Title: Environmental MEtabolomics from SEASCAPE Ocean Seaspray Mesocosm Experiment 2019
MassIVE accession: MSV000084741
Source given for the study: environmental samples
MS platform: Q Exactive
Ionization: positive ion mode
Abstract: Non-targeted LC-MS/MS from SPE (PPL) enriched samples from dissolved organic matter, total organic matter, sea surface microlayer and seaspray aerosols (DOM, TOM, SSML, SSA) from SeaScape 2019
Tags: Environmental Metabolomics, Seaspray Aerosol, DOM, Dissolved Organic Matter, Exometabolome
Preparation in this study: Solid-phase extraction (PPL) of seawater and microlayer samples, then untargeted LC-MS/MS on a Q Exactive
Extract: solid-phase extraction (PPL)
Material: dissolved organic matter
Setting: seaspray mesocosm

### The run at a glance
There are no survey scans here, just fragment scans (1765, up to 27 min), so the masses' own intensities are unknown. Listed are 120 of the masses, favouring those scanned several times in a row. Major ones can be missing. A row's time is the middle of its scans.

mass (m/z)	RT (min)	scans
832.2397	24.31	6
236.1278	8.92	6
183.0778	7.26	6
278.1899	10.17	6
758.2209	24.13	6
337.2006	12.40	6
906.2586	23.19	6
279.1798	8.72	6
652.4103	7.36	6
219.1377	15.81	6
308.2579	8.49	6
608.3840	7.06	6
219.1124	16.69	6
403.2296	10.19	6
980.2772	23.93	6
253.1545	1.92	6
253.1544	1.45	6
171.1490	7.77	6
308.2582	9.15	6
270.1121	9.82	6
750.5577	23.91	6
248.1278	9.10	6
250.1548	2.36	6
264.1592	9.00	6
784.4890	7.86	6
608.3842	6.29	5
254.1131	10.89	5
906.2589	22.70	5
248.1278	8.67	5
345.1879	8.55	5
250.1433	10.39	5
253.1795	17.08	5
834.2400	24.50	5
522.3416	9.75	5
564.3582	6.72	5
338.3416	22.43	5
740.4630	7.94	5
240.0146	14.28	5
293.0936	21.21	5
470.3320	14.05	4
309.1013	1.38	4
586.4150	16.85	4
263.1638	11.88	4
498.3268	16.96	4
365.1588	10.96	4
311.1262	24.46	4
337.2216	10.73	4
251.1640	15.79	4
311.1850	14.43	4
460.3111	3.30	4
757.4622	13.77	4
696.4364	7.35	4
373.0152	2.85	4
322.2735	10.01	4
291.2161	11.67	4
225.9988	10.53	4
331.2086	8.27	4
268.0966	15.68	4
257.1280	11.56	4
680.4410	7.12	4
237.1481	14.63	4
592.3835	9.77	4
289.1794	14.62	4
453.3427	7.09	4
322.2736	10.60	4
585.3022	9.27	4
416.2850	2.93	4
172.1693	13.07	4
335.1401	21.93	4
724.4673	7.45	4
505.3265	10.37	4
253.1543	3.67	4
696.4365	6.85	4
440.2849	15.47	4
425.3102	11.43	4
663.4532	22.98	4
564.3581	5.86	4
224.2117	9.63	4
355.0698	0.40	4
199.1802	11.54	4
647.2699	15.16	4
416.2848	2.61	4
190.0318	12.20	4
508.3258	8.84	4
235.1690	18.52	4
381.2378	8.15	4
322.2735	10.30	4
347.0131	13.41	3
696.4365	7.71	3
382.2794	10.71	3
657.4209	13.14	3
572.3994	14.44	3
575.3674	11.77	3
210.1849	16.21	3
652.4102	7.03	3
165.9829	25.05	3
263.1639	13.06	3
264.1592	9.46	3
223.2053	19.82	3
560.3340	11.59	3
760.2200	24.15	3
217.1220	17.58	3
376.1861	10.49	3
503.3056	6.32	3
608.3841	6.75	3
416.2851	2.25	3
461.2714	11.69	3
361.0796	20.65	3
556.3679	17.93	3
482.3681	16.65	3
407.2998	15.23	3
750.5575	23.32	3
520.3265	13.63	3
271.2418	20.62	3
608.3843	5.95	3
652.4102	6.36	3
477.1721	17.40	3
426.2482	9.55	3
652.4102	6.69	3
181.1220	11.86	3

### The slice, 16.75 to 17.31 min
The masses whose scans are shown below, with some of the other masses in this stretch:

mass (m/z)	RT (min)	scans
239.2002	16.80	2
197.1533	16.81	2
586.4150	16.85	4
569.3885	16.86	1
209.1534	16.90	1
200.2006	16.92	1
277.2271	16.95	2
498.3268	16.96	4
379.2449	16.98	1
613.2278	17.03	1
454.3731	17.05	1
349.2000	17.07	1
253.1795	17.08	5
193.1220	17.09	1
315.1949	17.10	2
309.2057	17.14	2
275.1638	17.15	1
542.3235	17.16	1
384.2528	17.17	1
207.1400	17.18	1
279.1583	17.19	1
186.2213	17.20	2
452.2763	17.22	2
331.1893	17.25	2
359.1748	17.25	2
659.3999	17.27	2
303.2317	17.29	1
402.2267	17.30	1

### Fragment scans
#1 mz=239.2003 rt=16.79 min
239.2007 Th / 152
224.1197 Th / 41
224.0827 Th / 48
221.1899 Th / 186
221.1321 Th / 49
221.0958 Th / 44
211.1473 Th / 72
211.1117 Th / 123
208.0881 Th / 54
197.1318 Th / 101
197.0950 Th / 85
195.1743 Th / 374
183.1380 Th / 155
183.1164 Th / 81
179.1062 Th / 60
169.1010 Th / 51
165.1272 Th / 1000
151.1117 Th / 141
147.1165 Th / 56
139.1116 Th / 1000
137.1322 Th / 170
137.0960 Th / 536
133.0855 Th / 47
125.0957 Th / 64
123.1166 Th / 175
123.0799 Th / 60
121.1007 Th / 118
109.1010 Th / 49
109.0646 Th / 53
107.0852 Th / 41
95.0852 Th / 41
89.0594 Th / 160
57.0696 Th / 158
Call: Ion formula C15H27O2+; adduct and structure open.
Peak assignments: 239.2007 = C15H27O2+ precursor; 221.1899 = C15H25O+ (H2O lost); 195.1743 = C13H23O+ (C2H4O lost); 183.1380 = C11H19O2+ (C4H8 lost); 165.1272 = C11H17O+ (C4H10O lost); 151.1117 = C10H15O+ (C5H12O lost); 139.1116 = C9H15O+; 137.1322 = C10H17+; 137.0960 = C9H13O+; 125.0957 = C8H13O+; 123.1166 = C9H15+; 123.0799 = C8H11O+; 121.1007 = C9H13+; 109.1010 = C8H13+; 109.0646 = C7H9O+; 107.0852 = C8H11+; 95.0852 = C7H11+; 57.0696 = C4H9+

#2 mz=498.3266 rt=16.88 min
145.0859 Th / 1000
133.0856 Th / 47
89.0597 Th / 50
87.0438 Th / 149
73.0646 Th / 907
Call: C23H48NO10+; most likely C23H44O10 as [M+NH4]+. No structure assigned. Likely class: Carboxylic acids and derivatives.
Peak assignments: 145.0859 = C7H13O3+; 133.0856 = C6H13O3+; 89.0597 = C4H9O2+; 87.0438 = C4H7O2+; 73.0646 = C4H9O+

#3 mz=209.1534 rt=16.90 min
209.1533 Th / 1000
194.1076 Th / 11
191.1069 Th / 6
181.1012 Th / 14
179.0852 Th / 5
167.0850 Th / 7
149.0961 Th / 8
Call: Ion formula C13H21O2+; adduct and structure open. This scan alone may not settle the call.

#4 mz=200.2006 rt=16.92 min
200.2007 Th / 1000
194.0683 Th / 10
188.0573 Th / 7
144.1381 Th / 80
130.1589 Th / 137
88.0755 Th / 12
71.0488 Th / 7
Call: C12H26NO+; most likely C12H25NO as [M+H]+. No structure assigned.
Ranked candidates for C12H25NO [M+H]+: N,N-dibutylbutanamide, CCCCN(CCCC)C(=O)CCC: 28%; N,N-dibutyl-2-methylpropanamide, CCCCN(CCCC)C(=O)C(C)C: 14%; other: 58%
Peak assignments: 200.2007 = C12H26NO+ precursor; 144.1381 = C8H18NO+ (C4H8 lost); 130.1589 = C8H20N+ (C4H6O lost); 88.0755 = C4H10NO+; 71.0488 = C4H7O+

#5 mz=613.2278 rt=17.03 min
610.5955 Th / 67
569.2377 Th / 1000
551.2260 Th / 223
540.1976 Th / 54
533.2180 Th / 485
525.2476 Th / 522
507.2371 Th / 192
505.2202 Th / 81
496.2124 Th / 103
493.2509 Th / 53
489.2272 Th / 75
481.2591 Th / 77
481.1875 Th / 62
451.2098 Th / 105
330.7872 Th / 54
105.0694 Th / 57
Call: Tentative formulas, best first: C30H39ClN2NaO8+, score 0.10. Losses from the precursor: CO2 to 569.2377. Fragments with one fitting formula: 105.0694 C8H9+.

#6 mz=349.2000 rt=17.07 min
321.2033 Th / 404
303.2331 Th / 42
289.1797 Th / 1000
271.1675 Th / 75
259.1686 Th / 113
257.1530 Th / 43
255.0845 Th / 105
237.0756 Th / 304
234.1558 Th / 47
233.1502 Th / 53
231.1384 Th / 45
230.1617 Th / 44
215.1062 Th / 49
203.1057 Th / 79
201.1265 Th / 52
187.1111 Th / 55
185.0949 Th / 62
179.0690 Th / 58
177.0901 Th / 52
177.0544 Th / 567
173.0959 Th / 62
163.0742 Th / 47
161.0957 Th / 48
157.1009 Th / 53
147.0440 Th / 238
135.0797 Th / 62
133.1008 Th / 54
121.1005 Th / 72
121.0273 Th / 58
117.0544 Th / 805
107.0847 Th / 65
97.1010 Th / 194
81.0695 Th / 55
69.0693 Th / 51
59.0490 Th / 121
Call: Ion formula C20H29O5+; adduct and structure open.
Peak assignments: 289.1797 = C18H25O3+ (C2H4O2 lost); 259.1686 = C17H23O2+ (C3H6O3 lost); 257.1530 = C17H21O2+ (C3H8O3 lost); 237.0756 = C12H13O5+; 231.1384 = C15H19O2+; 215.1062 = C14H15O2+; 203.1057 = C13H15O2+; 201.1265 = C14H17O+; 187.1111 = C13H15O+; 185.0949 = C13H13O+; 179.0690 = C10H11O3+; 177.0901 = C11H13O2+; 177.0544 = C10H9O3+; 173.0959 = C12H13O+; 163.0742 = C10H11O2+; 161.0957 = C11H13O+; 157.1009 = C12H13+; 147.0440 = C9H7O2+; 135.0797 = C9H11O+; 133.1008 = C10H13+; 121.1005 = C9H13+; 121.0273 = C7H5O2+; 117.0544 = C5H9O3+; 107.0847 = C8H11+; 97.1010 = C7H13+; 81.0695 = C6H9+; 69.0693 = C5H9+; 59.0490 = C3H7O+

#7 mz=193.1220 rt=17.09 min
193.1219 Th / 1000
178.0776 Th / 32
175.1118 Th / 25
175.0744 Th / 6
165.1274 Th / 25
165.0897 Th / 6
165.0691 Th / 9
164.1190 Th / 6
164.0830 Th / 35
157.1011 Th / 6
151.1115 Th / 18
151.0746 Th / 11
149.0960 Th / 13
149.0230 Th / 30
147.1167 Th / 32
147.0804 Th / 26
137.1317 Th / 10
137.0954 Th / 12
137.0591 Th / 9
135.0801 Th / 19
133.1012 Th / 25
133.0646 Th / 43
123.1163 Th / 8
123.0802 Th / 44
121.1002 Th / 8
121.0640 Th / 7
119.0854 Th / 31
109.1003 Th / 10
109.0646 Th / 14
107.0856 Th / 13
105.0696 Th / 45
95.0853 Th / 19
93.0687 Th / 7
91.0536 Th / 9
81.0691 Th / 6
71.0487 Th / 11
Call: Ion formula C12H17O2+; adduct and structure open.
Peak assignments: 193.1219 = C12H17O2+ precursor; 175.1118 = C12H15O+ (H2O lost); 165.1274 = C11H17O+ (CO lost); 165.0897 = C10H13O2+ (C2H4 lost); 164.1190 = C11H16O+•; 164.0830 = C10H12O2+•; 157.1011 = C12H13+ (2 H2O lost); 151.1115 = C10H15O+ (C2H2O lost); 151.0746 = C9H11O2+ (C3H6 lost); 149.0960 = C10H13O+ (C2H4O lost); 147.1167 = C11H15+ (CH2O2 lost); 147.0804 = C10H11O+ (C2H6O lost); 137.1317 = C10H17+ (C2O2 lost); 137.0954 = C9H13O+ (C3H4O lost); 137.0591 = C8H9O2+ (C4H8 lost); 135.0801 = C9H11O+ (C3H6O lost); 133.1012 = C10H13+ (C2H4O2 lost); 133.0646 = C9H9O+ (C3H8O lost); 123.1163 = C9H15+ (C3H2O2 lost); 123.0802 = C8H11O+ (C4H6O lost); 121.1002 = C9H13+ (C3H4O2 lost); 121.0640 = C8H9O+ (C4H8O lost); 119.0854 = C9H11+ (C3H6O2 lost); 109.1003 = C8H13+ (C4H4O2 lost); 109.0646 = C7H9O+ (C5H8O lost); 107.0856 = C8H11+ (C4H6O2 lost); 105.0696 = C8H9+ (C4H8O2 lost); 95.0853 = C7H11+ (C5H6O2 lost); 91.0536 = C7H7+; 81.0691 = C6H9+; 71.0487 = C4H7O+

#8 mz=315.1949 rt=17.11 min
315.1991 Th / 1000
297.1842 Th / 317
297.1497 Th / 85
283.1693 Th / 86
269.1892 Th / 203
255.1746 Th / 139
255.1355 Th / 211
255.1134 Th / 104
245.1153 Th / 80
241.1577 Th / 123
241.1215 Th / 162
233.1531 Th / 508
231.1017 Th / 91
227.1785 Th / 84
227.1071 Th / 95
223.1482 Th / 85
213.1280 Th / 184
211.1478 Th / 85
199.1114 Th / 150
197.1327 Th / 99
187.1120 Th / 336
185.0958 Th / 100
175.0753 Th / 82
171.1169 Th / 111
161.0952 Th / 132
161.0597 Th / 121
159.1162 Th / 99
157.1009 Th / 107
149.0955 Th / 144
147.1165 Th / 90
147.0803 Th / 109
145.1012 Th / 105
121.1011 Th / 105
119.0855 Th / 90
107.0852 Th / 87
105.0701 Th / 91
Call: Losses from the precursor: H2O to 297.1842, CH4O to 283.1693, CH2O2 to 269.1892, C2H4O2 to 255.1746. Fragments with one fitting formula: 171.1169 C13H15+, 159.1162 C12H15+, 157.1009 C12H13+, 149.0955 C10H13O+, 147.1165 C11H15+, 145.1012 C11H13+, 121.1011 C9H13+, 119.0855 C9H11+, 107.0852 C8H11+, 105.0701 C8H9+.

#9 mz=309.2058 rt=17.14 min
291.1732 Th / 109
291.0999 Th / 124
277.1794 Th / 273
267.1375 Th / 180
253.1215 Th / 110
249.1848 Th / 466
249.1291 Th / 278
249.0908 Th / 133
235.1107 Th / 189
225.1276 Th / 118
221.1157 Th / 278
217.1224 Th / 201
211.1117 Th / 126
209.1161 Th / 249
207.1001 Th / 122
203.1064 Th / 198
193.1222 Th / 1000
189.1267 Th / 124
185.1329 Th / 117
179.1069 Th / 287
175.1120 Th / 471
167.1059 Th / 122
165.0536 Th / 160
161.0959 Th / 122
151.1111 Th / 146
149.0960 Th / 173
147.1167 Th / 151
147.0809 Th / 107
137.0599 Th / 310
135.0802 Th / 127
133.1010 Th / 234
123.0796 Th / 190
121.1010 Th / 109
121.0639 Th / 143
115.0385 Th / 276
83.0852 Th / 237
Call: Ion formula C18H29O4+; adduct and structure open.
Peak assignments: 277.1794 = C17H25O3+ (CH4O lost); 249.1848 = C16H25O2+ (C2H4O2 lost); 225.1276 = C16H17O+; 211.1117 = C15H15O+; 209.1161 = C12H17O3+; 207.1001 = C12H15O3+; 193.1222 = C12H17O2+; 189.1267 = C13H17O+; 179.1069 = C11H15O2+; 175.1120 = C12H15O+; 167.1059 = C10H15O2+; 165.0536 = C9H9O3+; 161.0959 = C11H13O+; 151.1111 = C10H15O+; 149.0960 = C10H13O+; 147.1167 = C11H15+; 147.0809 = C10H11O+; 137.0599 = C8H9O2+; 135.0802 = C9H11O+; 133.1010 = C10H13+; 123.0796 = C8H11O+; 121.1010 = C9H13+; 121.0639 = C8H9O+; 115.0385 = C5H7O3+; 83.0852 = C6H11+

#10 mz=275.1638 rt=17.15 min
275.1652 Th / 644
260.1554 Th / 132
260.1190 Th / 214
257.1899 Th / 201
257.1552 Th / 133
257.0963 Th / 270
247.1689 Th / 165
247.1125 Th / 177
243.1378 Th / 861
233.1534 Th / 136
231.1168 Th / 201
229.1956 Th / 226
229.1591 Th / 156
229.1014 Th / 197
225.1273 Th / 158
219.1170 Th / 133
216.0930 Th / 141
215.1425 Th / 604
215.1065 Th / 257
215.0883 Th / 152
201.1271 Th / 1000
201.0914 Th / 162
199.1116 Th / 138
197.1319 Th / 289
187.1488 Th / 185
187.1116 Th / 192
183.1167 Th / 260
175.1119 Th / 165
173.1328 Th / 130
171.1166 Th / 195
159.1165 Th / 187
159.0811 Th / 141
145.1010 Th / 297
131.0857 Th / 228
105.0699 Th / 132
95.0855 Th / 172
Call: Ion formula C17H23O3+; adduct and structure open.
Peak assignments: 275.1652 = C17H23O3+ precursor; 247.1689 = C16H23O2+ (CO lost); 243.1378 = C16H19O2+ (CH4O lost); 233.1534 = C15H21O2+ (C2H2O lost); 229.1591 = C16H21O+ (CH2O2 lost); 225.1273 = C16H17O+; 215.1425 = C15H19O+ (C2H4O2 lost); 215.1065 = C14H15O2+ (C3H8O lost); 201.1271 = C14H17O+ (C3H6O2 lost); 201.0914 = C13H13O2+ (C4H10O lost); 199.1116 = C14H15O+ (C3H8O2 lost); 197.1319 = C15H17+ (C2H6O3 lost); 187.1116 = C13H15O+ (C4H8O2 lost); 183.1167 = C14H15+ (C3H8O3 lost); 175.1119 = C12H15O+; 173.1328 = C13H17+; 171.1166 = C13H15+; 159.1165 = C12H15+; 159.0811 = C11H11O+; 145.1010 = C11H13+; 131.0857 = C10H11+; 105.0699 = C8H9+; 95.0855 = C7H11+

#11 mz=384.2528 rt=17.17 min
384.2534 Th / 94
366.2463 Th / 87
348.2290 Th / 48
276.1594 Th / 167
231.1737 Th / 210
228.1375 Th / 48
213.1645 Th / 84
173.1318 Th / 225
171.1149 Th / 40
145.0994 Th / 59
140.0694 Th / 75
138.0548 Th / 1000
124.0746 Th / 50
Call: Ion formula C24H34NO3+; adduct and structure open.
Peak assignments: 384.2534 = C24H34NO3+ precursor; 276.1594 = C16H22NO3+; 231.1737 = C16H23O+; 228.1375 = C15H18NO+; 173.1318 = C13H17+; 140.0694 = C7H10NO2+; 138.0548 = C7H8NO2+; 124.0746 = C7H10NO+

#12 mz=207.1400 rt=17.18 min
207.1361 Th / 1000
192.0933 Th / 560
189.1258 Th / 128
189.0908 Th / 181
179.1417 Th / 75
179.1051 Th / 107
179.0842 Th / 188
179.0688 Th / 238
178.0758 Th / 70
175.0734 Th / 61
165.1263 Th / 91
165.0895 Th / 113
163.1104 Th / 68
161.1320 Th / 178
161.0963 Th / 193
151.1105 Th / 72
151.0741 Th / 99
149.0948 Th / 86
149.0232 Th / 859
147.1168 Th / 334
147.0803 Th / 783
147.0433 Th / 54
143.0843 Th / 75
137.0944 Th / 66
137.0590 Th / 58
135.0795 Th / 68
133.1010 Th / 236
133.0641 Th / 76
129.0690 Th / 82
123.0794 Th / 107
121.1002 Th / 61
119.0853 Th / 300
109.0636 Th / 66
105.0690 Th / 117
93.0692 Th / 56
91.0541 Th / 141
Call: No annotation.

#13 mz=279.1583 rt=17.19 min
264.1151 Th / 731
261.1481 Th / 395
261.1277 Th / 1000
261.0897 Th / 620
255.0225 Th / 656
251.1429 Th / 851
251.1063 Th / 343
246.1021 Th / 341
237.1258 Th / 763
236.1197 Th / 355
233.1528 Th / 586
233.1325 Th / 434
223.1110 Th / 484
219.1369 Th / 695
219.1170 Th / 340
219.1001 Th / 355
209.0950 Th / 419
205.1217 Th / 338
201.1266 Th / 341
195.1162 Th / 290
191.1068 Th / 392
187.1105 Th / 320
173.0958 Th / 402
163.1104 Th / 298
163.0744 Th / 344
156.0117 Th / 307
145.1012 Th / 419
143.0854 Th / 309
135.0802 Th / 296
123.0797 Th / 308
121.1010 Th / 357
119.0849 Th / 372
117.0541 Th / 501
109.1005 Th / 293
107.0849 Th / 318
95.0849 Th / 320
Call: Ion formula C16H23O4+; adduct and structure open.
Peak assignments: 261.1481 = C16H21O3+ (H2O lost); 233.1528 = C15H21O2+ (CH2O2 lost); 219.1369 = C14H19O2+ (C2H4O2 lost); 209.0950 = C15H13O+; 205.1217 = C13H17O2+ (C3H6O2 lost); 201.1266 = C14H17O+ (C2H6O3 lost); 195.1162 = C15H15+; 191.1068 = C12H15O2+ (C4H8O2 lost); 187.1105 = C13H15O+ (C3H8O3 lost); 173.0958 = C12H13O+; 163.0744 = C10H11O2+; 145.1012 = C11H13+; 143.0854 = C11H11+; 135.0802 = C9H11O+; 123.0797 = C8H11O+; 121.1010 = C9H13+; 119.0849 = C9H11+; 117.0541 = C5H9O3+; 109.1005 = C8H13+; 107.0849 = C8H11+; 95.0849 = C7H11+

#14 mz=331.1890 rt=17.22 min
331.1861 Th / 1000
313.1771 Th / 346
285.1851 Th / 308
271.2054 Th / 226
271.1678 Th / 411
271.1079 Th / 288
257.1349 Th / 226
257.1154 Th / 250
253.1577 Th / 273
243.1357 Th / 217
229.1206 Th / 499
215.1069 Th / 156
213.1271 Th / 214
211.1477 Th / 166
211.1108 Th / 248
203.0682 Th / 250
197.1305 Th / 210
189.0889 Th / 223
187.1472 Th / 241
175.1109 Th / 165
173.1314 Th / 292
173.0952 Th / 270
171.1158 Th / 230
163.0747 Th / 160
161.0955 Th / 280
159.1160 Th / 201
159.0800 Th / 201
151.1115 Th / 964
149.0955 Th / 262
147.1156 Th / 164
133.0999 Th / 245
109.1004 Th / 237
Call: Best ion formula, uncertain: C20H27O4+.
Peak assignments: 331.1861 = C20H27O4+ precursor; 285.1851 = C19H25O2+ (CH2O2 lost); 271.1678 = C18H23O2+ (C2H4O2 lost); 253.1577 = C18H21O+ (C2H6O3 lost); 215.1069 = C14H15O2+; 213.1271 = C15H17O+; 211.1477 = C16H19+; 211.1108 = C15H15O+; 187.1472 = C14H19+; 175.1109 = C12H15O+; 173.1314 = C13H17+; 173.0952 = C12H13O+; 171.1158 = C13H15+; 163.0747 = C10H11O2+; 161.0955 = C11H13O+; 159.1160 = C12H15+; 159.0800 = C11H11O+; 151.1115 = C10H15O+; 149.0955 = C10H13O+; 147.1156 = C11H15+; 133.0999 = C10H13+; 109.1004 = C8H13+

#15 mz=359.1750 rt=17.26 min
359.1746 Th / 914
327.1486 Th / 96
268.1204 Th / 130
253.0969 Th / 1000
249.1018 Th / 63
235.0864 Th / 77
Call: C23H23N2O2+; most likely C23H22N2O2 as [M+H]+. No structure assigned.
Peak assignments: 359.1746 = C23H23N2O2+ precursor; 327.1486 = C22H19N2O+ (CH4O lost); 268.1204 = C16H16N2O2+•; 253.0969 = C15H13N2O2+; 249.1018 = C16H13N2O+; 235.0864 = C15H11N2O+

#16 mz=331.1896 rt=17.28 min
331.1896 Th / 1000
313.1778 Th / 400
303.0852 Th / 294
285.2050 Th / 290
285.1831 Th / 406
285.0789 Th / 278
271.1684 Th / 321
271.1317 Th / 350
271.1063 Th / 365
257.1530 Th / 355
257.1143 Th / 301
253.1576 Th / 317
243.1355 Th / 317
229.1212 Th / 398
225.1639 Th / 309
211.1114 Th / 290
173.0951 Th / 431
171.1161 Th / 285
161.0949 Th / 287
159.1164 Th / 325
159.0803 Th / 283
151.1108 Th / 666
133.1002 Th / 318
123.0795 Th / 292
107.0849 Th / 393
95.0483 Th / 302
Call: Ion formula C20H27O4+; adduct and structure open.
Ranked candidates: Sarcostolide C, CC1=CC(=O)CC2=CC(OC2=O)C(C(C)C)CC(=O)C(C)=CCC1 as [M+H]+: 6%; Tricholomalide A, C=C1COC2C3C(=O)CC(C(C)C)C3(C)CC3OC(=O)CC3(C)C12O as [M+H-H2O]+: 5%; other: 89%
Peak assignments: 331.1896 = C20H27O4+ precursor; 271.1684 = C18H23O2+ (C2H4O2 lost); 271.1317 = C17H19O3+ (C3H8O lost); 257.1530 = C17H21O2+ (C3H6O2 lost); 253.1576 = C18H21O+ (C2H6O3 lost); 229.1212 = C15H17O2+; 225.1639 = C17H21+; 211.1114 = C15H15O+; 173.0951 = C12H13O+; 171.1161 = C13H15+; 161.0949 = C11H13O+; 159.1164 = C12H15+; 159.0803 = C11H11O+; 151.1108 = C10H15O+; 133.1002 = C10H13+; 123.0795 = C8H11O+; 107.0849 = C8H11+; 95.0483 = C6H7O+

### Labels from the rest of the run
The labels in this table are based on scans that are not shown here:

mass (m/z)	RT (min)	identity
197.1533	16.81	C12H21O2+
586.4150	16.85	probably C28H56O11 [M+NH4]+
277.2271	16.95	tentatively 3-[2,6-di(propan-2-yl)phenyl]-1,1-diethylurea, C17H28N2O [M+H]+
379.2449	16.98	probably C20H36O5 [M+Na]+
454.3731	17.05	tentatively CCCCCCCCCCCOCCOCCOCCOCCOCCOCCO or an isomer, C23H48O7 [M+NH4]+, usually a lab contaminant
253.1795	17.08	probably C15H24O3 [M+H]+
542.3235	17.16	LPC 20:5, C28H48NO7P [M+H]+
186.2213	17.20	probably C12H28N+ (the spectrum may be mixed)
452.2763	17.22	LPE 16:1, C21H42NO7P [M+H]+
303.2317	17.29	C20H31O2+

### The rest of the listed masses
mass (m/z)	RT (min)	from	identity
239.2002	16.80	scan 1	C15H27O2+
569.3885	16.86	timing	probably [M+H]+ of the molecule that gives 586.4150 (C28H56O11)
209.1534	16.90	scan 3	probably C13H21O2+
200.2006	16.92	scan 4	probably C12H25NO [M+H]+
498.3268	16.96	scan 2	probably C23H44O10 [M+NH4]+
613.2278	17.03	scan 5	no label
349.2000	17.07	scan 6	C20H29O5+
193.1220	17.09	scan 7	C12H17O2+
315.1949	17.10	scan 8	no label
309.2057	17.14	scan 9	C18H29O4+
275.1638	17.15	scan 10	C17H23O3+
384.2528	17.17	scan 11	C24H34NO3+
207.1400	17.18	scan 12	no label
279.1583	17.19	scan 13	C16H23O4+
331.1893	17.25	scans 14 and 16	tentatively C20H27O4+
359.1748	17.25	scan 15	probably C23H22N2O2 [M+H]+
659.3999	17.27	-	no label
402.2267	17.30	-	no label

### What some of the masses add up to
- At 16.85 min, 2 masses probably come from one molecule, C28H56O11: 586.4150 [M+NH4]+ and 569.3885 [M+H]+.